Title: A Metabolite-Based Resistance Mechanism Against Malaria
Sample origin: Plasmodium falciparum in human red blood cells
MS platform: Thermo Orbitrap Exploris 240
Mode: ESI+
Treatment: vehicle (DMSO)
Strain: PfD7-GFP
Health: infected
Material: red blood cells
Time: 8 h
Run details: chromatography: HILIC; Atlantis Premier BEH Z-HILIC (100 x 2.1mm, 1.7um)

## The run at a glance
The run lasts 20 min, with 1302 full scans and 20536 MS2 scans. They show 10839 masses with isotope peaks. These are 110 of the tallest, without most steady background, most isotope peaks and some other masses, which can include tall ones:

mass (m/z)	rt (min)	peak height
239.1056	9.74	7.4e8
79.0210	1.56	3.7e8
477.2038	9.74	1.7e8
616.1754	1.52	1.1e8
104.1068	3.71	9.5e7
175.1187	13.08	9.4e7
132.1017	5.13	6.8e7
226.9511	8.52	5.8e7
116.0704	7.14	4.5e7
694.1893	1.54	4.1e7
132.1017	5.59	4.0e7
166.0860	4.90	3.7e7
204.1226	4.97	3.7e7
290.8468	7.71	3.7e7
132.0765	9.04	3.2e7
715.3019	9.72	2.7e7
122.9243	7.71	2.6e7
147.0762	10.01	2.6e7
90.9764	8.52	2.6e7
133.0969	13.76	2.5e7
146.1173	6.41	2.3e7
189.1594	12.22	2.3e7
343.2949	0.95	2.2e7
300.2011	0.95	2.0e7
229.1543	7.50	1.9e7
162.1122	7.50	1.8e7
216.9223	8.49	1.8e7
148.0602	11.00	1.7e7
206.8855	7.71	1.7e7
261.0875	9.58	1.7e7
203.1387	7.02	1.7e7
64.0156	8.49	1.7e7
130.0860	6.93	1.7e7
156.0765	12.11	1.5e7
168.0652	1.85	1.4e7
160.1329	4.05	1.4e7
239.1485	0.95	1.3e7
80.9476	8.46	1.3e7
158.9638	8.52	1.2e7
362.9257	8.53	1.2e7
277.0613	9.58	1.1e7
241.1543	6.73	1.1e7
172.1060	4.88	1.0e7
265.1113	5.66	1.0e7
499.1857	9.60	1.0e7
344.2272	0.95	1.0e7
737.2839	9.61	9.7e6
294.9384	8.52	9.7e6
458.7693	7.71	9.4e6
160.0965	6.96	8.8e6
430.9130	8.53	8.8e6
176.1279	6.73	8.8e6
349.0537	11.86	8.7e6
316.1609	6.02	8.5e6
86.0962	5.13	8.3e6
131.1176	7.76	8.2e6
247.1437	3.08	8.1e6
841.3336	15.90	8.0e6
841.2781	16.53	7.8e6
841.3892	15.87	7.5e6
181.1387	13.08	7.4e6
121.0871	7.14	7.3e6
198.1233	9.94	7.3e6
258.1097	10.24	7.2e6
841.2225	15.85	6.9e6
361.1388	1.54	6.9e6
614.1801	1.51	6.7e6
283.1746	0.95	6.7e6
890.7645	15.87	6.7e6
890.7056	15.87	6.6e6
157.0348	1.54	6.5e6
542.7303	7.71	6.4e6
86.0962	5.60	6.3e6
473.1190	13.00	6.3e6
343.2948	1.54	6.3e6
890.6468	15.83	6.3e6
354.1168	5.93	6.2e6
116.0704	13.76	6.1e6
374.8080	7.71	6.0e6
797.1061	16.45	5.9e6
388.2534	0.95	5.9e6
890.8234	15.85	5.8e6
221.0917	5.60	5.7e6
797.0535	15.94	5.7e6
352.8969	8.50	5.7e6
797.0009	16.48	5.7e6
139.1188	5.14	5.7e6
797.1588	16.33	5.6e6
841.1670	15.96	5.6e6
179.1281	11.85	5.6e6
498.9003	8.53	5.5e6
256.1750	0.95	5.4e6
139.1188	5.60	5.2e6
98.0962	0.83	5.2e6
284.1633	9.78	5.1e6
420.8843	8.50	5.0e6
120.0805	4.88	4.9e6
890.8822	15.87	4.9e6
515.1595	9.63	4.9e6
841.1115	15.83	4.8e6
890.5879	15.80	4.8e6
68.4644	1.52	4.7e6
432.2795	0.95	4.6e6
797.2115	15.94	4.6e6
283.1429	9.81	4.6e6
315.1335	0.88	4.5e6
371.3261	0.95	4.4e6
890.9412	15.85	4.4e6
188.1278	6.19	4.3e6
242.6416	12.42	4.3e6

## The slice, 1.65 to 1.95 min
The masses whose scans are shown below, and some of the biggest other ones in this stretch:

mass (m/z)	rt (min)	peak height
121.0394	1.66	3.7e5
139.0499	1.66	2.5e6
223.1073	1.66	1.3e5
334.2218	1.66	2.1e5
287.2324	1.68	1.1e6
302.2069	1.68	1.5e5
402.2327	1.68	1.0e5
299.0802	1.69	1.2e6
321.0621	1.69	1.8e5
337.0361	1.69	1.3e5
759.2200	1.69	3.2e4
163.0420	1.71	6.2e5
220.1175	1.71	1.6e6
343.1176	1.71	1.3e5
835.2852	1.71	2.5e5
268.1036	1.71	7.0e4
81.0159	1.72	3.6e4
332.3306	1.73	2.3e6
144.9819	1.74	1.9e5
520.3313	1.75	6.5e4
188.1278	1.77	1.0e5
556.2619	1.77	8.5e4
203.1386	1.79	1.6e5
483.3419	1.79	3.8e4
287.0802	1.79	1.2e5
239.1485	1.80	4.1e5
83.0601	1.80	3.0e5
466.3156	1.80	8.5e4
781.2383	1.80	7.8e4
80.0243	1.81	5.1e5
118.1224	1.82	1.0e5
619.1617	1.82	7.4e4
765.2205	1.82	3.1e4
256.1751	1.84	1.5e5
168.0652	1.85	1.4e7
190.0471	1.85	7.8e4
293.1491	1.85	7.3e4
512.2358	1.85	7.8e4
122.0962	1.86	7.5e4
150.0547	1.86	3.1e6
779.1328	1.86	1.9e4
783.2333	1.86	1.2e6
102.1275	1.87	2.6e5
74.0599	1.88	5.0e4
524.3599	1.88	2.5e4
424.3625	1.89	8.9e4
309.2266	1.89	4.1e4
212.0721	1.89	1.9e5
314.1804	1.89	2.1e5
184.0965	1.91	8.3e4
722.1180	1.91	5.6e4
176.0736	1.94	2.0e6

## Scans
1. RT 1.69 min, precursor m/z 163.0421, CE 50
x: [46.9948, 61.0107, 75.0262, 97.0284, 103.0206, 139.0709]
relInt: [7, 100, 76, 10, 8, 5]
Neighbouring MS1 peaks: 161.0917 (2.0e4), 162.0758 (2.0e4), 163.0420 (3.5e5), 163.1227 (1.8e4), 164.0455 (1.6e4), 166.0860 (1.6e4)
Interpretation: Composition C6H11O3S+; not identified further. Confidence 0.99.
Possible structures for C6H10O3S [M+H]+ (probability): 10% CSC(=O)C(C)OC(C)=O; 90% not listed
Fragment ions: m/z 103.0206 C4H7OS+ (C2H4O2 lost); m/z 97.0284 C5H5O2+; m/z 75.0262 C3H7S+ (C3H4O3 lost); m/z 61.0107 C2H5S+ (C4H6O3 lost); m/z 46.9948 CH3S+ (C5H8O3 lost)

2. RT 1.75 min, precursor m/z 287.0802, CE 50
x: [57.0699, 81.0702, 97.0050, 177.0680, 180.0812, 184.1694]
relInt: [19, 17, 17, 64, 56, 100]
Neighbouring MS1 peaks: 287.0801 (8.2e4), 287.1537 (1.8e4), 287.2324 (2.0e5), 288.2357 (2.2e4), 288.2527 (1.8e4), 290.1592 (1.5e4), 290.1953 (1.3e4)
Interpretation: Best ion formula, uncertain: C9H21O6P2+. A better scan would help confirm this. The spectrum may be mixed.

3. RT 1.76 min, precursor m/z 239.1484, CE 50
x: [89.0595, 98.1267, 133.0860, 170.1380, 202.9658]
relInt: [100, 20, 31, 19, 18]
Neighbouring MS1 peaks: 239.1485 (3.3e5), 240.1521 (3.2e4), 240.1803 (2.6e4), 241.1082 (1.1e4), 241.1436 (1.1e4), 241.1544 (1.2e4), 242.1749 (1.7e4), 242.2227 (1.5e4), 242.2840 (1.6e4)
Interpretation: Tentatively pentaethylene glycol, OCCOCCOCCOCCOCCO (C10H22O6, [M+H]+). Confidence 0.51.
Possible structures for C10H22O6 [M+H]+ (probability): 51% pentaethylene glycol, OCCOCCOCCOCCOCCO; 49% not listed
Fragment ions: m/z 133.0860 C6H13O3+ (C4H10O3 lost); m/z 89.0595 C4H9O2+ (C6H14O4 lost)

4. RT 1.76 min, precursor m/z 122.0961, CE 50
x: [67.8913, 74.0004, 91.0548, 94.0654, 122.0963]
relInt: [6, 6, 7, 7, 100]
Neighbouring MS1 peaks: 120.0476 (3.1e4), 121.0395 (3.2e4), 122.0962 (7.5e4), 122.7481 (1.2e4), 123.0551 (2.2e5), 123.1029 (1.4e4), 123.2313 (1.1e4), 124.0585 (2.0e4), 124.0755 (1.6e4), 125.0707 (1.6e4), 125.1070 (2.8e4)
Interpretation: C8H12N+; most likely C8H11N as [M+H]+. No structure assigned. Confidence 0.89.
Possible structures for C8H11N [M+H]+ (probability): 34% N-ethylaniline, CCNc1ccccc1; 5% N-methylbenzylamine, CNCc1ccccc1; 4% 4-ethylaniline, CCc1ccc(N)cc1; 57% not listed
Fragment ions: m/z 122.0963 C8H12N+ precursor; m/z 94.0654 C6H8N+ (C2H4 lost); m/z 91.0548 C7H7+ (CH5N lost)

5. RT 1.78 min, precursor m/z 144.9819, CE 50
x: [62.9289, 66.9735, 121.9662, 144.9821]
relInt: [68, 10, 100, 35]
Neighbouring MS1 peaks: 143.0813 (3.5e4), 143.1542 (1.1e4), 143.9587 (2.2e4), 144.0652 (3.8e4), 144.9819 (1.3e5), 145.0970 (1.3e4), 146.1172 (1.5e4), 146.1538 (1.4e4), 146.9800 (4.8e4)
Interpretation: Likely inorganic or metal-containing ion. A better scan would help confirm this. Confidence 0.78.

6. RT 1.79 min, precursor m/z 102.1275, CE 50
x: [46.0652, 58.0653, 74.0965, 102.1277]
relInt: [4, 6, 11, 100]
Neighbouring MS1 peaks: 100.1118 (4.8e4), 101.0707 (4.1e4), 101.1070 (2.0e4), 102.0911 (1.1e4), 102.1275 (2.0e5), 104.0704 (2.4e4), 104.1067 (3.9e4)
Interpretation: Tentatively Triethylamine, CCN(CC)CC or a related isomer (C6H15N, [M+H]+). Confidence 0.51. Class: Organonitrogen compounds.
Possible structures for C6H15N [M+H]+ (probability): 48% Triethylamine, CCN(CC)CC; 52% not listed
Fragment ions: m/z 102.1277 C6H16N+ precursor; m/z 74.0965 C4H12N+ (C2H4 lost); m/z 58.0653 C3H8N+ (C3H8 lost); m/z 46.0652 C2H8N+ (C4H8 lost)

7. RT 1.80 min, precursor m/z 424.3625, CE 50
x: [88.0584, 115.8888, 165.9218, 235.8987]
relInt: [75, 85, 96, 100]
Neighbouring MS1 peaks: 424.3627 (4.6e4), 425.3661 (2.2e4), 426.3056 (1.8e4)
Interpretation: Best ion formula, uncertain: C22H50NO6+. A better scan would help confirm this. Much of the strong signal is not assigned to this ion.

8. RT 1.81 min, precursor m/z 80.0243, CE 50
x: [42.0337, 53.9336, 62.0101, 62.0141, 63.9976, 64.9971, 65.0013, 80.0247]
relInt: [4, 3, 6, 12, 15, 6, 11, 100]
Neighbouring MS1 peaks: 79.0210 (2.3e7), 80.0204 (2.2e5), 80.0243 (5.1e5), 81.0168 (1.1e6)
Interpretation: Composition C2H7OS+; not identified further. The selected precursor is its M+1 isotope peak.

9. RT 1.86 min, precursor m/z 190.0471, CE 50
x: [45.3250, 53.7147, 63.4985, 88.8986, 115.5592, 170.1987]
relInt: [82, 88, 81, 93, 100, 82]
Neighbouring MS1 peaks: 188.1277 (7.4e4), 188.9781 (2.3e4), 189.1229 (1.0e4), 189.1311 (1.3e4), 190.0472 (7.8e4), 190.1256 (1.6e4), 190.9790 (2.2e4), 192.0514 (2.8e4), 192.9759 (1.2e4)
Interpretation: Composition C8H9NNaO3+; not identified further. Another ion of the same compound would help confirm this. Much of the strong signal is not assigned to this ion.

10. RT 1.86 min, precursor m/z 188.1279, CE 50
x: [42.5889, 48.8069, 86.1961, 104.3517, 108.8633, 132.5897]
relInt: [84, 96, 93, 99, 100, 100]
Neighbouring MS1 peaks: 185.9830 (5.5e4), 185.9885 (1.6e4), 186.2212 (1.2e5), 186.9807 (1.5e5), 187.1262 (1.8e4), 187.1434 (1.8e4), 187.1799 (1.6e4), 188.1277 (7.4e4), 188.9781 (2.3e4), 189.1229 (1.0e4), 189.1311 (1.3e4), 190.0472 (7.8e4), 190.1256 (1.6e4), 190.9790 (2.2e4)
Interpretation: Composition C9H18NO3+; not identified further. A better scan would help confirm this. Much of the strong signal is not assigned to this ion.

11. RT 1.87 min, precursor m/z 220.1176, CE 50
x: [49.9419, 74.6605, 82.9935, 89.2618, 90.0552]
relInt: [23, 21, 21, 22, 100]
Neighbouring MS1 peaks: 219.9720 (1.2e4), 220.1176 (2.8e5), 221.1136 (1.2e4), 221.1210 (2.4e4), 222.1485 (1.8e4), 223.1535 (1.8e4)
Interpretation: Tentatively pantothenic acid, CC(C)(CO)C(O)C(=O)NCCC(=O)O or a related isomer (C9H17NO5, [M+H]+). Confidence 0.52.
Possible structures for C9H17NO5 [M+H]+ (probability): 41% pantothenic acid, CC(C)(CO)C(O)C(=O)NCCC(=O)O; 59% not listed
Fragment ions: m/z 90.0552 C3H8NO2+ (C6H10O3 lost)

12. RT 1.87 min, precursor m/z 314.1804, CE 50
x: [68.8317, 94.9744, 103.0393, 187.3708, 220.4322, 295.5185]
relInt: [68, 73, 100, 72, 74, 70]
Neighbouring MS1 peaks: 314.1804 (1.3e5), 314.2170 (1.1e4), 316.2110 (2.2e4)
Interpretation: Best ion formula, uncertain: C12H28NO8+. A better scan would help confirm this. Much of the strong signal is not assigned to this ion.

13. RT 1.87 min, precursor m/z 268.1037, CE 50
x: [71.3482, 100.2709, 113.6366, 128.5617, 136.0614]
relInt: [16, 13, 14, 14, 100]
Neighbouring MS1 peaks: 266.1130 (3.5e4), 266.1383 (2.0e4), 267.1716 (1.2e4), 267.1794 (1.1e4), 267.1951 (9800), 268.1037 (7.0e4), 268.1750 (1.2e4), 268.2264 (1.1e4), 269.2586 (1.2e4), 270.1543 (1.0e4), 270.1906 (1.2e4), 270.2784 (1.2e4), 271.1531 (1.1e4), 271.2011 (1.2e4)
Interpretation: Composition C10H14N5O4+; not identified further. A better scan would help confirm this. Confidence 0.95.
Possible structures for C10H13N5O4 [M+H]+ (probability): 13% 2-(hydroxymethyl)-5-(2-imino-1H-purin-9-yl)oxolane-3,4-diol, N=c1nc2c(c[nH]1)ncn2C1OC(CO)C(O)C1O; 5% Adenosine, Nc1ncnc2c1ncn2C1OC(CO)C(O)C1O; 4% 2-(6-aminopurin-9-yl)oxane-3,4,5-triol, Nc1ncnc2c1ncn2C1OCC(O)C(O)C1O; 78% not listed
Fragment ions: m/z 136.0614 C5H6N5+ (C5H8O4 lost)

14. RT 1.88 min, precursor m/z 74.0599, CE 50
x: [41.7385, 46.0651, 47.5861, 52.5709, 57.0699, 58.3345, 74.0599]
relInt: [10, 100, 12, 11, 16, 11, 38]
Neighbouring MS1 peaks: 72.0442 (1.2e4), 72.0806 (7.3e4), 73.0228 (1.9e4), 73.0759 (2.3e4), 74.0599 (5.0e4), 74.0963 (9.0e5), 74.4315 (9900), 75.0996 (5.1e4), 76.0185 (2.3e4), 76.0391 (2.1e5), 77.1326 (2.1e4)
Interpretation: C3H8NO+; most likely C3H7NO as [M+H]+. No structure assigned. Confidence 0.98. The spectrum may be mixed.
Possible structures for C3H7NO [M+H]+ (probability): 49% Dimethylformamide, CN(C)C=O; 11% N-Methylacetamide, CNC(C)=O; 40% not listed
Fragment ions: m/z 74.0599 C3H8NO+ precursor; m/z 46.0651 C2H8N+ (CO lost)

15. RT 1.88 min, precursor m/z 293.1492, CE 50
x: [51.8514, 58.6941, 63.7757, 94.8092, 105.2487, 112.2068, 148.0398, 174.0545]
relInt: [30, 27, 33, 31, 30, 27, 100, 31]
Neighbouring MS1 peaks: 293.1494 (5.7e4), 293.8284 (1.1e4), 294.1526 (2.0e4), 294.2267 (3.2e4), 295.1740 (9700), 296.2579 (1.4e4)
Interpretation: Best ion formula, uncertain: C15H21N2O4+. A better scan would help confirm this. Much of the strong signal is not assigned to this ion.

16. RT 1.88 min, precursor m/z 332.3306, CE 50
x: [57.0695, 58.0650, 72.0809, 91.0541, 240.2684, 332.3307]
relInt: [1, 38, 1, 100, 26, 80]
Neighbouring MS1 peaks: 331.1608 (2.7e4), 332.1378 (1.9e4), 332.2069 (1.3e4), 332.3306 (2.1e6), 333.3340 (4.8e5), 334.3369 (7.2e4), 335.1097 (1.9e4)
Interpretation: Composition C23H42N+; not identified further. Confidence 1.00. Class: Benzene and substituted derivatives.
Fragment ions: m/z 332.3307 C23H42N+ precursor; m/z 240.2684 C16H34N+ (C7H8 lost); m/z 91.0541 C7H7+; m/z 58.0650 C3H8N+

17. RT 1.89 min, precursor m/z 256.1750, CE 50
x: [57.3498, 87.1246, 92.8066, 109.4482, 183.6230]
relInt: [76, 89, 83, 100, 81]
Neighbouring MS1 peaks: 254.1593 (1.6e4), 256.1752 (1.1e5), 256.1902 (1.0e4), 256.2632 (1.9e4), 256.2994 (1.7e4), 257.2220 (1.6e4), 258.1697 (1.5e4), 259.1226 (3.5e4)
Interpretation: Composition C10H26NO6+; not identified further. Another ion of the same compound would help confirm this. Much of the strong signal is not assigned to this ion.

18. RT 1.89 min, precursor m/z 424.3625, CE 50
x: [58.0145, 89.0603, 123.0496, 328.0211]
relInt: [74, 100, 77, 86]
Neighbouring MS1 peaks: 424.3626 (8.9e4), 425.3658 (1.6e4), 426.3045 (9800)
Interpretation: Tentatively Laureth-5, CCCCCCCCCCCCOCCOCCOCCOCCOCCO or a related isomer (C22H46O6, [M+NH4]+). Much of the strong signal is not assigned to this ion.

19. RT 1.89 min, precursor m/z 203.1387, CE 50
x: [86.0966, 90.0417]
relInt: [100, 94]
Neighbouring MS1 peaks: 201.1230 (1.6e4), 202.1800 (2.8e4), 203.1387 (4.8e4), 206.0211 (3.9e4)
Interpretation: Composition C9H19N2O3+; not identified further. Confidence 0.95. Class: Carboxylic acids and derivatives. A better scan would help confirm this.
Possible structures for C9H18N2O3 [M+H]+ (probability): 34% Leu-ala, CC(C)CC(N)C(=O)NC(C)C(=O)O; 3% Ala-Leu, CC(C)CC(NC(=O)C(C)N)C(=O)O; 3% Ala-Ile, CCC(C)C(NC(=O)C(C)N)C(=O)O; 60% not listed
Fragment ions: m/z 86.0966 C5H12N+ (C4H7NO3 lost)

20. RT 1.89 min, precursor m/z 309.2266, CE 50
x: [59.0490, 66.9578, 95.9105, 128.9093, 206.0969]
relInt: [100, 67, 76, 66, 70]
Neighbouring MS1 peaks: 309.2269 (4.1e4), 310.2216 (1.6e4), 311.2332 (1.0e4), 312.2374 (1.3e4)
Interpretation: Best ion formula, uncertain: C15H33O6+. Much of the strong signal is not assigned to this ion.

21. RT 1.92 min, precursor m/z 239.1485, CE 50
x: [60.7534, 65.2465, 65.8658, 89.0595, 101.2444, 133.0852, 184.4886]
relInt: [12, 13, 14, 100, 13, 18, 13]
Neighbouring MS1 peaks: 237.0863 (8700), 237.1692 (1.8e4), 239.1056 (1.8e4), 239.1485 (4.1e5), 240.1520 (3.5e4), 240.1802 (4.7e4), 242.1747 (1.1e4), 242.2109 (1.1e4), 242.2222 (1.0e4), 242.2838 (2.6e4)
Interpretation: Composition C10H23O6+; not identified further. A better scan would help confirm this. Confidence 0.97.
Possible structures for C10H22O6 [M+H]+ (probability): 47% pentaethylene glycol, OCCOCCOCCOCCOCCO; 53% not listed
Fragment ions: m/z 133.0852 C6H13O3+ (C4H10O3 lost); m/z 89.0595 C4H9O2+ (C6H14O4 lost)

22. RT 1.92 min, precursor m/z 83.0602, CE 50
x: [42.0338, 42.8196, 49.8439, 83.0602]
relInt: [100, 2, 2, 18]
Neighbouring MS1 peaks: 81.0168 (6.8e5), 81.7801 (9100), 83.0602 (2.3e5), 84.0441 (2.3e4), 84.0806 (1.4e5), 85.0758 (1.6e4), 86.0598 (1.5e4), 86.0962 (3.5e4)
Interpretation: Composition C4H7N2+; not identified further. A better scan would help confirm this. Confidence 0.98.
Fragment ions: m/z 83.0602 C4H7N2+ precursor; m/z 42.0338 C2H4N+ (C2H3N lost)

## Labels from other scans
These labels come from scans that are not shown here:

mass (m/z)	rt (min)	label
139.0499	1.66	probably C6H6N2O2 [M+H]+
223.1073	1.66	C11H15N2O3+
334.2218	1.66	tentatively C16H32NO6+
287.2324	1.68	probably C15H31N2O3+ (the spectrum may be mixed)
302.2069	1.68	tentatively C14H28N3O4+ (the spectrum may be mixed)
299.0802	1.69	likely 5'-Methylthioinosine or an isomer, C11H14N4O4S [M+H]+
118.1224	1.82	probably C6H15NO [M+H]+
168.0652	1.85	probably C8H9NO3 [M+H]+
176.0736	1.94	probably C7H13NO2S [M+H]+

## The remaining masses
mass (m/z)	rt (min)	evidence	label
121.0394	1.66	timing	probably [M+H-H2O]+ of the molecule that gives 139.0499 (C6H6N2O2)
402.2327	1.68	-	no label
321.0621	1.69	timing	probably [M+Na]+ of the molecule that gives 299.0802 (likely 5'-Methylthioinosine or an isomer)
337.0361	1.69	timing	probably [M+K]+ of the molecule that gives 299.0802 (likely 5'-Methylthioinosine or an isomer)
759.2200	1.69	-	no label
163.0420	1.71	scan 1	C6H11O3S+
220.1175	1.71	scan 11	tentatively pantothenic acid or an isomer, C9H17NO5 [M+H]+
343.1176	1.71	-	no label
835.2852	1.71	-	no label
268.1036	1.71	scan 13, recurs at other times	probably C10H14N5O4+ (perhaps background, or a peak's tail)
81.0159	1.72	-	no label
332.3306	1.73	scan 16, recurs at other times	C23H42N+ (perhaps background, or a peak's tail)
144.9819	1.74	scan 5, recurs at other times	probably an inorganic or metal-containing ion (perhaps background, or a peak's tail)
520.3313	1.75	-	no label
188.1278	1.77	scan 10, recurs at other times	probably C9H18NO3+ (the spectrum may be mixed) (perhaps background, or a peak's tail)
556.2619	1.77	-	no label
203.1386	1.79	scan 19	probably C9H19N2O3+
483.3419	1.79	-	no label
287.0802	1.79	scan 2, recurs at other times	tentatively C9H21O6P2+ (the spectrum may be mixed) (perhaps background, or a peak's tail)
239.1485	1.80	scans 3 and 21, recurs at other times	tentatively pentaethylene glycol, C10H22O6 [M+H]+, usually a lab contaminant (perhaps background, or a peak's tail)
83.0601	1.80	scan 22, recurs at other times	probably C4H7N2+ (perhaps background, or a peak's tail)
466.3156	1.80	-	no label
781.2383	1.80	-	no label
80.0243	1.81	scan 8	perhaps an isotope peak of C2H7OS+
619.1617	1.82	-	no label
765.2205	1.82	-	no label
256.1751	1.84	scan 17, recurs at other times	probably C10H26NO6+ (the spectrum may be mixed) (perhaps background, or a peak's tail)
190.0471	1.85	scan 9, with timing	probably [M+Na]+ of the molecule that gives 168.0652 (C8H9NO3)
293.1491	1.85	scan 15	tentatively C15H21N2O4+ (the spectrum may be mixed)
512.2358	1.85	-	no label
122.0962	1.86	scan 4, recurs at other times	probably C8H11N [M+H]+ (perhaps background, or a peak's tail)
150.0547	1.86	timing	probably [M+H-H2O]+ of the molecule that gives 168.0652 (C8H9NO3)
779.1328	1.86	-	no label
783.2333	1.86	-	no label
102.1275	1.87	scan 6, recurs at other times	tentatively Triethylamine or an isomer, C6H15N [M+H]+, usually a lab contaminant (perhaps background, or a peak's tail)
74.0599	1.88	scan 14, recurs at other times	probably C3H7NO [M+H]+ (the spectrum may be mixed) (perhaps background, or a peak's tail)
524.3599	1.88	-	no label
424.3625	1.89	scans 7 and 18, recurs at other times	tentatively Laureth-5 or an isomer, C22H46O6 [M+NH4]+ (the spectrum may be mixed), usually a lab contaminant (perhaps background, or a peak's tail)
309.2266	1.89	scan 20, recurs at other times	tentatively C15H33O6+ (the spectrum may be mixed) (perhaps background, or a peak's tail)
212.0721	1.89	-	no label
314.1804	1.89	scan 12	tentatively C12H28NO8+ (the spectrum may be mixed)
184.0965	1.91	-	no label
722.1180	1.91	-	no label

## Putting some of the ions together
- At 1.66 min, 2 masses probably come from one molecule, C6H6N2O2: 139.0499 [M+H]+ and 121.0394 [M+H-H2O]+.
- At 1.69 min, 3 masses probably come from one molecule, likely 5'-Methylthioinosine or an isomer (C11H14N4O4S): 299.0802 [M+H]+, 321.0621 [M+Na]+ and 337.0361 [M+K]+.
- At 1.85 min, 3 masses probably come from one molecule, C8H9NO3: 168.0652 [M+H]+, 190.0471 [M+Na]+ and 150.0547 [M+H-H2O]+.